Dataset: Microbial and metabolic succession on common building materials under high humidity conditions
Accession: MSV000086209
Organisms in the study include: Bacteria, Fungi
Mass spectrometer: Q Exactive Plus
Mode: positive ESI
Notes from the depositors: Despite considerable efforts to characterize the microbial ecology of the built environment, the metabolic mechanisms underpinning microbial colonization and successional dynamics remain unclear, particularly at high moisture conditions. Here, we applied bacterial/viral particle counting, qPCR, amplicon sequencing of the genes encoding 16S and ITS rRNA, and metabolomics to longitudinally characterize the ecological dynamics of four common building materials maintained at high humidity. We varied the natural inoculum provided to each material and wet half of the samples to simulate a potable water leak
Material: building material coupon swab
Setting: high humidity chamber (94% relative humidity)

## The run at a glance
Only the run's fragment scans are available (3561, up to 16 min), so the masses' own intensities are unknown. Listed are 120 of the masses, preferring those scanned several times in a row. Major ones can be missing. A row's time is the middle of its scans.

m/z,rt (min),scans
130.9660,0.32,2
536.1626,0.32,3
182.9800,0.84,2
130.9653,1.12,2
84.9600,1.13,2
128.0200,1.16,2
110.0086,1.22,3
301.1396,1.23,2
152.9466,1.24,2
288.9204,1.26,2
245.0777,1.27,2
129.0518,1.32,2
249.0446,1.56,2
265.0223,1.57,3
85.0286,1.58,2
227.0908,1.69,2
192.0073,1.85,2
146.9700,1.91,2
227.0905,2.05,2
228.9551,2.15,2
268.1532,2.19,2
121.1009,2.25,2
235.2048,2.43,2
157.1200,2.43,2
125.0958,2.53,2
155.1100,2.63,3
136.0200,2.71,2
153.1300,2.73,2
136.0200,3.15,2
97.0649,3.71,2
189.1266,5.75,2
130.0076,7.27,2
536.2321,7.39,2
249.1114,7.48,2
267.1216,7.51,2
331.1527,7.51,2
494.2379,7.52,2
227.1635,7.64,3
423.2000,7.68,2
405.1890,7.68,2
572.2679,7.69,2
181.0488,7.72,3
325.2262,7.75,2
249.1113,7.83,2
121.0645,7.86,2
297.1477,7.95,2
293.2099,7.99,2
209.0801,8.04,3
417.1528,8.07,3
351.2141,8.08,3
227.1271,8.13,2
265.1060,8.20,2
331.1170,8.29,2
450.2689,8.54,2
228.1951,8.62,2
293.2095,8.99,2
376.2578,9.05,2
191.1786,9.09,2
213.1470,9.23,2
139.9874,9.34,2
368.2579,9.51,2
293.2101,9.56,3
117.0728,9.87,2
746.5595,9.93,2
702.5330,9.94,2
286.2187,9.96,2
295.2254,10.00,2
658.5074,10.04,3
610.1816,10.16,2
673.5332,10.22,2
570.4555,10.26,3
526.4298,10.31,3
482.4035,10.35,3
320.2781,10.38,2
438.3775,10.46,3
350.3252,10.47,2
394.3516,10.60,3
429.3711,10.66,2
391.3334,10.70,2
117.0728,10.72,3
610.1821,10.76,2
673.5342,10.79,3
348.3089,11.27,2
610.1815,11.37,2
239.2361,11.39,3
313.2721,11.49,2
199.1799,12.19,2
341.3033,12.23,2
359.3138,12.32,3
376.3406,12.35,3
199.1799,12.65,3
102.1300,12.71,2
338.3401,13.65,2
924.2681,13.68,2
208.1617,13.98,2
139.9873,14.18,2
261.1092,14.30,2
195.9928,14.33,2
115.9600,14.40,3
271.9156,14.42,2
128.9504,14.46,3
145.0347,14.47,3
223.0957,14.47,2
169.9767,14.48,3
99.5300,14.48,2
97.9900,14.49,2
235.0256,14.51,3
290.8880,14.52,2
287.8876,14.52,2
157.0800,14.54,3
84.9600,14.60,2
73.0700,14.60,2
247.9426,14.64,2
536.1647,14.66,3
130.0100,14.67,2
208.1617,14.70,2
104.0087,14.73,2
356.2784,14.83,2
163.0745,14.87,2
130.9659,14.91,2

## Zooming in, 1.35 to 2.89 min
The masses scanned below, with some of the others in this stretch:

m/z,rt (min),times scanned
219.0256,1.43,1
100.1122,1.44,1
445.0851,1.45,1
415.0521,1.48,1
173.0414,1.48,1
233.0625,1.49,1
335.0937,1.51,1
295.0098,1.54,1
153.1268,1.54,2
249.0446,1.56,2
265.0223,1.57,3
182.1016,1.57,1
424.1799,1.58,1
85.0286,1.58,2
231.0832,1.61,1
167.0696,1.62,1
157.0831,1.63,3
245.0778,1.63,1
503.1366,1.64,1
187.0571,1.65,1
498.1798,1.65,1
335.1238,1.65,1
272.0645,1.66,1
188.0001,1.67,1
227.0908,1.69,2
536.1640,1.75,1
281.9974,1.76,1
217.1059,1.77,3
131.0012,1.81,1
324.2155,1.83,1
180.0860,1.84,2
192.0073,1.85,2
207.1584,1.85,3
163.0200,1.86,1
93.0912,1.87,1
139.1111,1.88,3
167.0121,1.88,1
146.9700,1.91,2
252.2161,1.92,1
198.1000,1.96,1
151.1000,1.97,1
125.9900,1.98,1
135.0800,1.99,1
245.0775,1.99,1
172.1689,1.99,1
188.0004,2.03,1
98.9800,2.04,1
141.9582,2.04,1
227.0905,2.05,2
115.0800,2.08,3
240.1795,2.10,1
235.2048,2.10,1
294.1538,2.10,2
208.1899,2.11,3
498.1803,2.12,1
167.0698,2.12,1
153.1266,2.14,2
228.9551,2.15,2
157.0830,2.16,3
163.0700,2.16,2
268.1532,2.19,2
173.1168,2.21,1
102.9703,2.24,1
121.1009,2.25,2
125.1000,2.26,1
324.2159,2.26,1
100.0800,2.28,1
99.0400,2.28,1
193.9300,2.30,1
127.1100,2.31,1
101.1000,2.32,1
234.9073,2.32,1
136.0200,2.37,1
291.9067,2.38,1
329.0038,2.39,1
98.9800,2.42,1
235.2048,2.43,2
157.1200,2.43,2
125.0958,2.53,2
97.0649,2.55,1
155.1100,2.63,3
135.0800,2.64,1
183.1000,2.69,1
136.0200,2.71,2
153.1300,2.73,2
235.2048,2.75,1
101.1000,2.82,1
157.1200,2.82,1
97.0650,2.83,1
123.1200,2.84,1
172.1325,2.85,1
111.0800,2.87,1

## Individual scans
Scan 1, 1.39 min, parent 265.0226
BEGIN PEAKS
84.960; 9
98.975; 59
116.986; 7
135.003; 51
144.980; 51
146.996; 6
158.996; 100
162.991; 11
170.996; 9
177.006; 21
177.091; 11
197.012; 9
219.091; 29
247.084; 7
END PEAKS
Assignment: Reads as calcium adduct ion (CaC7H13O8+).

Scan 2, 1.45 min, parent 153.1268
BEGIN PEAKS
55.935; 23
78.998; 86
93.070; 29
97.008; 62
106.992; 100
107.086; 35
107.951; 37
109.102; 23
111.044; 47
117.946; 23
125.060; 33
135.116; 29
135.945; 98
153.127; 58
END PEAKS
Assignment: Likely formula C10H16O ([M+H]+, ion C10H17O+). Some main peaks are unassigned, so the spectrum may be mixed.

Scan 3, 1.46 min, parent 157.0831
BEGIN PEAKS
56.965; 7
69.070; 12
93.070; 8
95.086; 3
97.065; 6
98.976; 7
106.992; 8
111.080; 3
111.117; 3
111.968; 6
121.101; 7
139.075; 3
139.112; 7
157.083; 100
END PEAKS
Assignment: Best ion formula, uncertain: C6H14NaO3+.

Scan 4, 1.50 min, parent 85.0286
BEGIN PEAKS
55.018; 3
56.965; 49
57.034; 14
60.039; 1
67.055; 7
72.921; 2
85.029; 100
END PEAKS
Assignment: Likely formula C4H4O2 ([M+H]+, ion C4H5O2+).

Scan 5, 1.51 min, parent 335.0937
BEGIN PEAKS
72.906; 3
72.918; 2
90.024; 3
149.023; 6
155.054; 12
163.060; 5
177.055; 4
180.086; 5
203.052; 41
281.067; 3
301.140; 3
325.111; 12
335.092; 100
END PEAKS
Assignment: Best ion formula, uncertain: C11H20NaO10+. Another ion of the same compound would help confirm this.
Peak assignments:
335.092 C11H20NaO10+ (precursor)
203.052 C6H12NaO6+
177.055 C10H9O3+
163.060 C6H11O5+
149.023 C8H5O3+

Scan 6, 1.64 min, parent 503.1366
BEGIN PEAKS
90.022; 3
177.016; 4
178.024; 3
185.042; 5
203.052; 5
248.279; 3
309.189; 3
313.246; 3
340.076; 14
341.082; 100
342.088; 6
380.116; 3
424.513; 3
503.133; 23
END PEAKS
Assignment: Likely formula C19H28O14 ([M+Na]+, ion C19H28NaO14+).
Chance of each structure for C19H28O14 [M+Na]+:
0.11 COc1cc(O)cc(OC2OC(CO)C(O)C(O)C2O)c1OC1OC(CO)C(O)C(O)C1O (in silico)
0.04 COc1c(OC2OC(CO)C(O)C(O)C2O)ccc(OC2OC(CO)C(O)C(O)C2O)c1O (in silico)
0.04 COc1cc(OC2OC(CO)C(O)C(O)C2O)cc(O)c1OC1OC(CO)C(O)C(O)C1O (in silico)
0.81 not listed
Peak assignments:
503.133 C19H28NaO14+ (precursor)
341.082 C13H18NaO9+
340.076 C13H17NaO9+•
203.052 C6H12NaO6+
185.042 C6H10NaO5+
177.016 C7H6NaO4+

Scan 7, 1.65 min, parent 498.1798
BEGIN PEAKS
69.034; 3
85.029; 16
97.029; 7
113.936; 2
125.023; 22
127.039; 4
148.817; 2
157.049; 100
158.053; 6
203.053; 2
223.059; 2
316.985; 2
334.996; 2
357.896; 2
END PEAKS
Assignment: Comes out with scan 6, and together they fit one molecule, C19H28O14, as [M+Na]+ there and [M+NH4]+ here. The ion is then C19H32NO14+.
Chance of each structure for C19H28O14 [M+NH4]+:
0.09 COc1cc(OC2OC(COC3OC(CO)C(O)C(O)C3O)C(O)C(O)C2O)cc(O)c1O (in silico)
0.04 COc1c(O)cc(OC2OC(COC3OC(CO)C(O)C(O)C3O)C(O)C(O)C2O)cc1O (in silico)
0.87 not listed
Peak assignments:
157.049 C7H9O4+
125.023 C6H5O3+
97.029 C5H5O2+
85.029 C4H5O2+

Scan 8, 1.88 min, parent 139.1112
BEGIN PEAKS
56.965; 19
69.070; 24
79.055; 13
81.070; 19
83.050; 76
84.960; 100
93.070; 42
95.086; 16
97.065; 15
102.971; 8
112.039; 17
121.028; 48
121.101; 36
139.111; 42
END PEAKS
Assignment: Ion formula C9H15O+; adduct and structure open.
Chance of each structure for C9H14O [M+H]+:
0.14 Trans,cis-2,6-Nonadienal, CCC=CCCC=CC=O
0.05 7-methyloct-6-en-1-yn-3-ol, C#CC(O)CCC=C(C)C
0.05 CC(C)C1C=CC(=O)CC1
0.76 not listed
Peak assignments:
139.111 C9H15O+ (precursor)
121.101 C9H13+ loss of H2O
97.065 C6H9O+ loss of C3H6
95.086 C7H11+ loss of C2H4O
93.070 C7H9+ loss of C2H6O
83.050 C5H7O+ loss of C4H8
81.070 C6H9+ loss of C3H6O
79.055 C6H7+ loss of C3H8O
69.070 C5H9+ loss of C4H6O

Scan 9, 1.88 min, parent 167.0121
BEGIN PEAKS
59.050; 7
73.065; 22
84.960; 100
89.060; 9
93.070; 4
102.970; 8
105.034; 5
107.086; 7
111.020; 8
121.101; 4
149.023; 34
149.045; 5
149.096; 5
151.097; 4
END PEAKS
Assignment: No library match. No confident formula. Low-mass fragments fit 59.050 C3H7O+.

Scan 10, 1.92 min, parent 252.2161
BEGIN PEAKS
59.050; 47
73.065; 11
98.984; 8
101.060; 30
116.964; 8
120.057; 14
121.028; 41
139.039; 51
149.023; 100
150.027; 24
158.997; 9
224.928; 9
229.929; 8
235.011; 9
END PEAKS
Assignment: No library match. No confident formula.

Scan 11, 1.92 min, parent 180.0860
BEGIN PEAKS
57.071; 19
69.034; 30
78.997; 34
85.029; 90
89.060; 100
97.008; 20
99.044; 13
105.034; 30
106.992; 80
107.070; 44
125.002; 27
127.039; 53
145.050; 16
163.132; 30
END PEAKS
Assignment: Likely formula C6H10O5 ([M+NH4]+, ion C6H14NO5+).
Chance of each structure for C6H10O5 [M+NH4]+:
0.40 1,6-anhydro-b-glucose, OC1C2COC(O2)C(O)C1O
0.09 3,6-anhydro-galactose, OC1OC2COC(C1O)C2O
0.04 conduritol b epoxide, OC1C(O)C(O)C2OC2C1O
0.03 1,5-Anhydro-fructose, O=C1COC(CO)C(O)C1O
0.44 not listed
Peak assignments:
145.050 C6H9O4+ loss of H2O + NH3
127.039 C6H7O3+ loss of 2 H2O + NH3
107.070 C4H11O3+ loss of C2H3NO2
99.044 C5H7O2+
89.060 C4H9O2+ loss of C2H5NO3
85.029 C4H5O2+
69.034 C4H5O+
57.071 C4H9+

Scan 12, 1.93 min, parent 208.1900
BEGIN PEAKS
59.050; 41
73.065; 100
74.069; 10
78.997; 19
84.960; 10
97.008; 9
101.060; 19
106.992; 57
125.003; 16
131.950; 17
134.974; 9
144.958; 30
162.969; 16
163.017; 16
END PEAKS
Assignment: Best ion formula, uncertain: C10H26NO3+. A better scan would help confirm this. Some main peaks are unassigned, so the spectrum may be mixed.

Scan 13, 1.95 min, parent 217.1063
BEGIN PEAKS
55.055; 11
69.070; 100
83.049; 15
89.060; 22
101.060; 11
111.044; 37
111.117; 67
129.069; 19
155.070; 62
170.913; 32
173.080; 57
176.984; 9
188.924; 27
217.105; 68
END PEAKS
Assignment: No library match. Candidate ion formulas, none certain: C10H17O5+ 0.89. Top candidate: [M+H]+ of C10H16O5. Under C10H17O5+: peaks explained: 173.080 C8H13O4+, 155.070 C8H11O3+, 111.117 C8H15+, 111.044 C6H7O2+, 101.060 C5H9O2+, 89.060 C4H9O2+, 83.049 C5H7O+, 69.070 C5H9+, 55.055 C4H7+. Losses from the precursor: C6H10O5 to 55.055.

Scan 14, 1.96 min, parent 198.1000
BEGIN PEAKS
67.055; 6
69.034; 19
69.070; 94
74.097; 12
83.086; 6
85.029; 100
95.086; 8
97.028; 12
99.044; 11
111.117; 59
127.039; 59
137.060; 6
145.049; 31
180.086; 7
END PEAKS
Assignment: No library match. No confident formula. Low-mass fragments fit 95.086 C7H11+, 74.097 C4H12N+, 69.070 C5H9+, 67.055 C5H7+.

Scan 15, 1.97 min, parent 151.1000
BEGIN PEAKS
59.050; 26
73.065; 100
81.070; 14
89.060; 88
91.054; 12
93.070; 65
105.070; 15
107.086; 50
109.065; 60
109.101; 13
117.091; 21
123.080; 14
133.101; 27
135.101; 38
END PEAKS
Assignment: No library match. No confident formula. Low-mass fragments fit 109.101 C8H13+, 109.065 C7H9O+, 107.086 C8H11+, 105.070 C8H9+, 93.070 C7H9+, 91.054 C7H7+, 81.070 C6H9+.

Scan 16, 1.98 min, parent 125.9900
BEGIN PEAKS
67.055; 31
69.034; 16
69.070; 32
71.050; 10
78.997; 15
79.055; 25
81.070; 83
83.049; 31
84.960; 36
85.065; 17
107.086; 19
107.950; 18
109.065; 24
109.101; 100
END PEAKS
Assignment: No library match. No confident formula.

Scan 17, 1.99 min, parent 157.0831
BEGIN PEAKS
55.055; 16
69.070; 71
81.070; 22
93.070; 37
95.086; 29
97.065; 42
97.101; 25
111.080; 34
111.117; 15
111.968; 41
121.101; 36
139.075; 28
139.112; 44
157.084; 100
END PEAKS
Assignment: Best ion formula, uncertain: C6H14NaO3+. A better scan would help confirm this.

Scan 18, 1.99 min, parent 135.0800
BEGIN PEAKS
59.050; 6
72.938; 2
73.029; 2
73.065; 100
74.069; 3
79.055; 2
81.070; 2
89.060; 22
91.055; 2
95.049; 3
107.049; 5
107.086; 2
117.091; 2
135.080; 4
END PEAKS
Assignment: Ion formula C9H11O+; adduct and structure open.

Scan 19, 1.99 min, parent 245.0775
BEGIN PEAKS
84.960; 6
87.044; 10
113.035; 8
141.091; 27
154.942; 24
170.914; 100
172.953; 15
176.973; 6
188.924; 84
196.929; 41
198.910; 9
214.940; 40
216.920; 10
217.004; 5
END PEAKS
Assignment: Best ion formula, uncertain: C12H14NaO4+. Another ion of the same compound would help confirm this. Some main peaks are unassigned, so the spectrum may be mixed.

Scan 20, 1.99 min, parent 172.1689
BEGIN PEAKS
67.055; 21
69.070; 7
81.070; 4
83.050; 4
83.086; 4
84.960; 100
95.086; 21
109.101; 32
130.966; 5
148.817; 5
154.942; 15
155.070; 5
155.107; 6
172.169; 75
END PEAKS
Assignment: Best ion formula, uncertain: C10H22NO+.

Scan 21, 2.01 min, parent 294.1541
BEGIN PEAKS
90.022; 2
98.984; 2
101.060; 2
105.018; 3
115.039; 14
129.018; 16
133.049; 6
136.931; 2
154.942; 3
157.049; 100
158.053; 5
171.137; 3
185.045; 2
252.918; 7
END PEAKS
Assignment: Likely Triethyl citrate, CCOC(=O)CC(O)(CC(=O)OCC)C(=O)OCC (C12H20O7, [M+NH4]+).
Chance of each structure for C12H20O7 [M+NH4]+:
0.87 Triethyl citrate, CCOC(=O)CC(O)(CC(=O)OCC)C(=O)OCC
0.13 not listed
Peak assignments:
157.049 C7H9O4+
133.049 C5H9O4+
129.018 C5H5O4+
115.039 C5H7O3+

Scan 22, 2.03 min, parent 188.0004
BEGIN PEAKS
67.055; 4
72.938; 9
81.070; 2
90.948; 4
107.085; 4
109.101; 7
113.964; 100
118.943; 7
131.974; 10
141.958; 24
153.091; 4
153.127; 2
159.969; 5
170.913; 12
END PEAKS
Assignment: Likely inorganic or metal-containing ion.

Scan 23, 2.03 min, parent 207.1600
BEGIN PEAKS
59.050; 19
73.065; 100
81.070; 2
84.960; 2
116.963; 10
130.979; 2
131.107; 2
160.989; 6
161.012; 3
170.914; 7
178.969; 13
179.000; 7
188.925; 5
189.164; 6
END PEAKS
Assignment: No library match. No confident formula. Low-mass fragments fit 73.065 C4H9O+, 59.050 C3H7O+.

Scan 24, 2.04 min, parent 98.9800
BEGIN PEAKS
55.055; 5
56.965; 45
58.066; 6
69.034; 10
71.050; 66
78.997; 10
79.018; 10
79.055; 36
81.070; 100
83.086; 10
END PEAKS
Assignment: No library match. No confident formula.

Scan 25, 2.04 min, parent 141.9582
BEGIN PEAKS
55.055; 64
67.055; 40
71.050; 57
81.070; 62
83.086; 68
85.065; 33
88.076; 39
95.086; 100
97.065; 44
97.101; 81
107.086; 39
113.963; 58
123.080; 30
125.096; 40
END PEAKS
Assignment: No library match. No confident formula. Losses from the precursor: CO to 113.963.

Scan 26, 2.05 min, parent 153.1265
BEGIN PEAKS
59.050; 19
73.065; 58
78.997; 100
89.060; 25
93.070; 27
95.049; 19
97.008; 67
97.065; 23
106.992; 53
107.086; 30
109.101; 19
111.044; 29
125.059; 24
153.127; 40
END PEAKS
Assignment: Likely formula C10H16O ([M+H]+, ion C10H17O+). Some main peaks are unassigned, so the spectrum may be mixed.

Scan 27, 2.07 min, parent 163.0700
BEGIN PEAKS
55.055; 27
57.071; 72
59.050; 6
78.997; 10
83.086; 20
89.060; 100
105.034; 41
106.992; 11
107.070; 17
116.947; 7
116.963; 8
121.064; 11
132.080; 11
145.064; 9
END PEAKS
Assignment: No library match. No confident formula. Low-mass fragments fit 107.070 C4H11O3+, 89.060 C4H9O2+, 59.050 C3H7O+. Often a marker: 89.060 (polyethylene glycol unit); isomers are possible.

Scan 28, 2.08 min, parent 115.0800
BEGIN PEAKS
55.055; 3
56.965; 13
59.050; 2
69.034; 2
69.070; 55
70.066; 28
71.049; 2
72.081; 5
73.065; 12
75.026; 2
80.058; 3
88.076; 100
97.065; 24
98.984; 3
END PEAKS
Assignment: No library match. No confident formula.

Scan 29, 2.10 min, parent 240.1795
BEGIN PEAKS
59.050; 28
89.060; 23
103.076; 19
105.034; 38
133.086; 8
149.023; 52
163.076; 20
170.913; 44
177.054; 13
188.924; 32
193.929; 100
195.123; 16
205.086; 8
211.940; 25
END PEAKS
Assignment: Ion formula C10H26NO5+; adduct and structure open. Some main peaks are unassigned, so the spectrum may be mixed.

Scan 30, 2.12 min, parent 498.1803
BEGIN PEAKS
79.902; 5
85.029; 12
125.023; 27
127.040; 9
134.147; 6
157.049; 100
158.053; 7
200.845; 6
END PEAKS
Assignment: Likely formula C19H28O14 ([M+NH4]+, ion C19H32NO14+).
Chance of each structure for C19H28O14 [M+NH4]+:
0.09 COc1cc(OC2OC(COC3OC(CO)C(O)C(O)C3O)C(O)C(O)C2O)cc(O)c1O (in silico)
0.04 COc1c(O)cc(OC2OC(COC3OC(CO)C(O)C(O)C3O)C(O)C(O)C2O)cc1O (in silico)
0.87 not listed
Peak assignments:
157.049 C7H9O4+
125.023 C6H5O3+
85.029 C4H5O2+

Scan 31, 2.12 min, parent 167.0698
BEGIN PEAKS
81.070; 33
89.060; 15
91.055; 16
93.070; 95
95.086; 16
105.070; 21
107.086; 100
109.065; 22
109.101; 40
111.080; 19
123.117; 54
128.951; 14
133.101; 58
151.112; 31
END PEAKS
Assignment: Ion formula C9H11O3+; adduct and structure open.
Peak assignments:
111.080 C7H11O+ loss of C2O2
109.065 C7H9O+ loss of C2H2O2
105.070 C8H9+ loss of CH2O3
95.086 C7H11+ loss of C2O3
93.070 C7H9+ loss of C2H2O3
91.055 C7H7+ loss of C2H4O3
81.070 C6H9+ loss of C3H2O3

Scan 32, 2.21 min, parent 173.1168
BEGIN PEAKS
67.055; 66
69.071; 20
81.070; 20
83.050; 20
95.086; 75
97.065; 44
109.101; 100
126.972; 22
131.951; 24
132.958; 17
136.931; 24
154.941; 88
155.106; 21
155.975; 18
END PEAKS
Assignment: Likely formula C9H16O3 ([M+H]+, ion C9H17O3+).
Peak assignments:
155.106 C9H15O2+ loss of H2O
109.101 C8H13+ loss of CH2O2 + H2O
97.065 C6H9O+ loss of C3H8O2
95.086 C7H11+ loss of C2H6O3
83.050 C5H7O+ loss of C4H10O2
81.070 C6H9+ loss of C3H8O3
69.071 C5H9+
67.055 C5H7+

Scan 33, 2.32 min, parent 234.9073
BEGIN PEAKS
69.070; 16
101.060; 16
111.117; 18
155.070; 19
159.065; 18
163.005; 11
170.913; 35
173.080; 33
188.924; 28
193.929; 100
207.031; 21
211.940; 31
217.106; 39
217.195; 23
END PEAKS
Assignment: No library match. No confident formula.

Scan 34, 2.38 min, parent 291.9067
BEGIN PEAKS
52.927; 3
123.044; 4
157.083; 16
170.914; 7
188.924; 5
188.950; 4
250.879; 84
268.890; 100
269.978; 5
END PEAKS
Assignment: Likely inorganic or metal-containing ion.

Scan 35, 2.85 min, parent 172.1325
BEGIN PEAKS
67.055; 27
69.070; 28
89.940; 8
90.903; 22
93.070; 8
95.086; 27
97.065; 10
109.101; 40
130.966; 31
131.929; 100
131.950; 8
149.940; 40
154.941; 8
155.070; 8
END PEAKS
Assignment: Likely formula C9H14O2 ([M+NH4]+, ion C9H18NO2+).

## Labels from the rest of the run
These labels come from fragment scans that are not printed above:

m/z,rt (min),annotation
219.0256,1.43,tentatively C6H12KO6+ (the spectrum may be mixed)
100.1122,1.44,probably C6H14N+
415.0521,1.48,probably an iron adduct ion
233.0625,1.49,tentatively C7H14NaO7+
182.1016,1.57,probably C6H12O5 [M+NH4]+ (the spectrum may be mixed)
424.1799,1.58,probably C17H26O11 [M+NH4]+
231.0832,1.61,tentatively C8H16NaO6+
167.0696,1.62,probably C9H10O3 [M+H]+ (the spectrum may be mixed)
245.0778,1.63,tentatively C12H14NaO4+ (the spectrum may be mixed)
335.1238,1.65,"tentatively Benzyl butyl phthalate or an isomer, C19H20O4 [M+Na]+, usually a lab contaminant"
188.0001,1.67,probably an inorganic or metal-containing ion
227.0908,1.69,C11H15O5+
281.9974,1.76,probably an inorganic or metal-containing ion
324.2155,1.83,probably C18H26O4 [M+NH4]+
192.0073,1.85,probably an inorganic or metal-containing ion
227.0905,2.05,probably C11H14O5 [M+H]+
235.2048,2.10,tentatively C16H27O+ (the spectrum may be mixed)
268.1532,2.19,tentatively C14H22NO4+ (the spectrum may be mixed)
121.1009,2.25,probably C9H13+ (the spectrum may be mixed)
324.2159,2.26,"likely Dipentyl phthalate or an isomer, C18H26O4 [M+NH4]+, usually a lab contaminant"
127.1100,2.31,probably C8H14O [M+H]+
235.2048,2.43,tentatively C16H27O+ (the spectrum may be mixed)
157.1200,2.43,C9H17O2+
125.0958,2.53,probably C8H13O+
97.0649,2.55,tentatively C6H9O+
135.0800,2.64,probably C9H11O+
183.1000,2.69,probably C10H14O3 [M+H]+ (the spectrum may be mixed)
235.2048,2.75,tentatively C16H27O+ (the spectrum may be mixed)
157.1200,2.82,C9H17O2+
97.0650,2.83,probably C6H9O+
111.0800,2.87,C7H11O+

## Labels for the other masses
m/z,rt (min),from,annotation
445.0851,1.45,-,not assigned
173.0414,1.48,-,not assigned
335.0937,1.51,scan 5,tentatively C11H20NaO10+
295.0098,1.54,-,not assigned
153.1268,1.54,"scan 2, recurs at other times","probably C10H16O [M+H]+ (the spectrum may be mixed) (perhaps background, or a peak's tail)"
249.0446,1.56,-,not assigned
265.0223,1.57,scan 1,probably a calcium adduct ion
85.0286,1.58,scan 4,probably C4H4O2 [M+H]+
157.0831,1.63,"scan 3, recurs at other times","tentatively C6H14NaO3+ (perhaps background, or a peak's tail)"
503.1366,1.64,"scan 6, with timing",probably [M+Na]+ of the molecule that gives 498.1798 (C19H28O14)
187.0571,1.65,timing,probably [M+Na]+ of the molecule that gives 182.1016 (C6H12O5)
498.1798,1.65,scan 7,probably C19H28O14 [M+NH4]+
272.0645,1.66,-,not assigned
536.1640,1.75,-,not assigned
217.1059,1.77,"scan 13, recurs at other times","not assigned (perhaps background, or a peak's tail)"
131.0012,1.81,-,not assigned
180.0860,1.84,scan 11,probably C6H10O5 [M+NH4]+
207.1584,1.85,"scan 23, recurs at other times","not assigned (perhaps background, or a peak's tail)"
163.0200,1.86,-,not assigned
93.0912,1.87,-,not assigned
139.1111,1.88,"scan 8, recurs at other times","C9H15O+ (perhaps background, or a peak's tail)"
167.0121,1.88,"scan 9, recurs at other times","not assigned (perhaps background, or a peak's tail)"
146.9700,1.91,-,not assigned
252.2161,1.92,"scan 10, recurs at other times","not assigned (perhaps background, or a peak's tail)"
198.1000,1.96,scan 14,not assigned
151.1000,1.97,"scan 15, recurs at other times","not assigned (perhaps background, or a peak's tail)"
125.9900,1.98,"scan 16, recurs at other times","not assigned (perhaps background, or a peak's tail)"
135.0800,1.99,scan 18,probably C9H11O+
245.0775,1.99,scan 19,tentatively C12H14NaO4+ (the spectrum may be mixed)
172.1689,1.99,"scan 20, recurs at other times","tentatively C10H22NO+ (perhaps background, or a peak's tail)"
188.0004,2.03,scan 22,probably an inorganic or metal-containing ion
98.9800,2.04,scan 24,not assigned
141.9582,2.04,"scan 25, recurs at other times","not assigned (perhaps background, or a peak's tail)"
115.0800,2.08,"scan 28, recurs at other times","not assigned (perhaps background, or a peak's tail)"
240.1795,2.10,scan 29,probably C10H26NO5+ (the spectrum may be mixed)
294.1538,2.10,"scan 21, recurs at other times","likely Triethyl citrate, C12H20O7 [M+NH4]+, usually a lab contaminant (perhaps background, or a peak's tail)"
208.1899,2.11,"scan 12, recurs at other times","tentatively C10H26NO3+ (the spectrum may be mixed) (perhaps background, or a peak's tail)"
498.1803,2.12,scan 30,probably C19H28O14 [M+NH4]+
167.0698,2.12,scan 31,C9H11O3+
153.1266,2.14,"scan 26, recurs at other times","probably C10H16O [M+H]+ (the spectrum may be mixed) (perhaps background, or a peak's tail)"
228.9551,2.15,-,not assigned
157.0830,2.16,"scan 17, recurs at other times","tentatively C6H14NaO3+ (perhaps background, or a peak's tail)"
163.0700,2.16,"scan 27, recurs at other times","not assigned (perhaps background, or a peak's tail)"
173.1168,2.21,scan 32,probably C9H16O3 [M+H]+
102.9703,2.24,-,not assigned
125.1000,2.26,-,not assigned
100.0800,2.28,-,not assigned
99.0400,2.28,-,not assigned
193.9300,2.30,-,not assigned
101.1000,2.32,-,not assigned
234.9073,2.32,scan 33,not assigned
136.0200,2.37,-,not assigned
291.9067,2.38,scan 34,probably an inorganic or metal-containing ion
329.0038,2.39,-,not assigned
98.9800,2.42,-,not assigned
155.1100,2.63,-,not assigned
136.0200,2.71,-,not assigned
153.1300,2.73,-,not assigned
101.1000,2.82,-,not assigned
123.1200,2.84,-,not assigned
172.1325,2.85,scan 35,probably C9H14O2 [M+NH4]+

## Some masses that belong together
- At 1.57 min, 2 masses probably come from one molecule, C6H12O5: 182.1016 [M+NH4]+ and 187.0571 [M+Na]+.
- At 1.65 min, 2 masses probably come from one molecule, C19H28O14: 498.1798 [M+NH4]+ and 503.1366 [M+Na]+.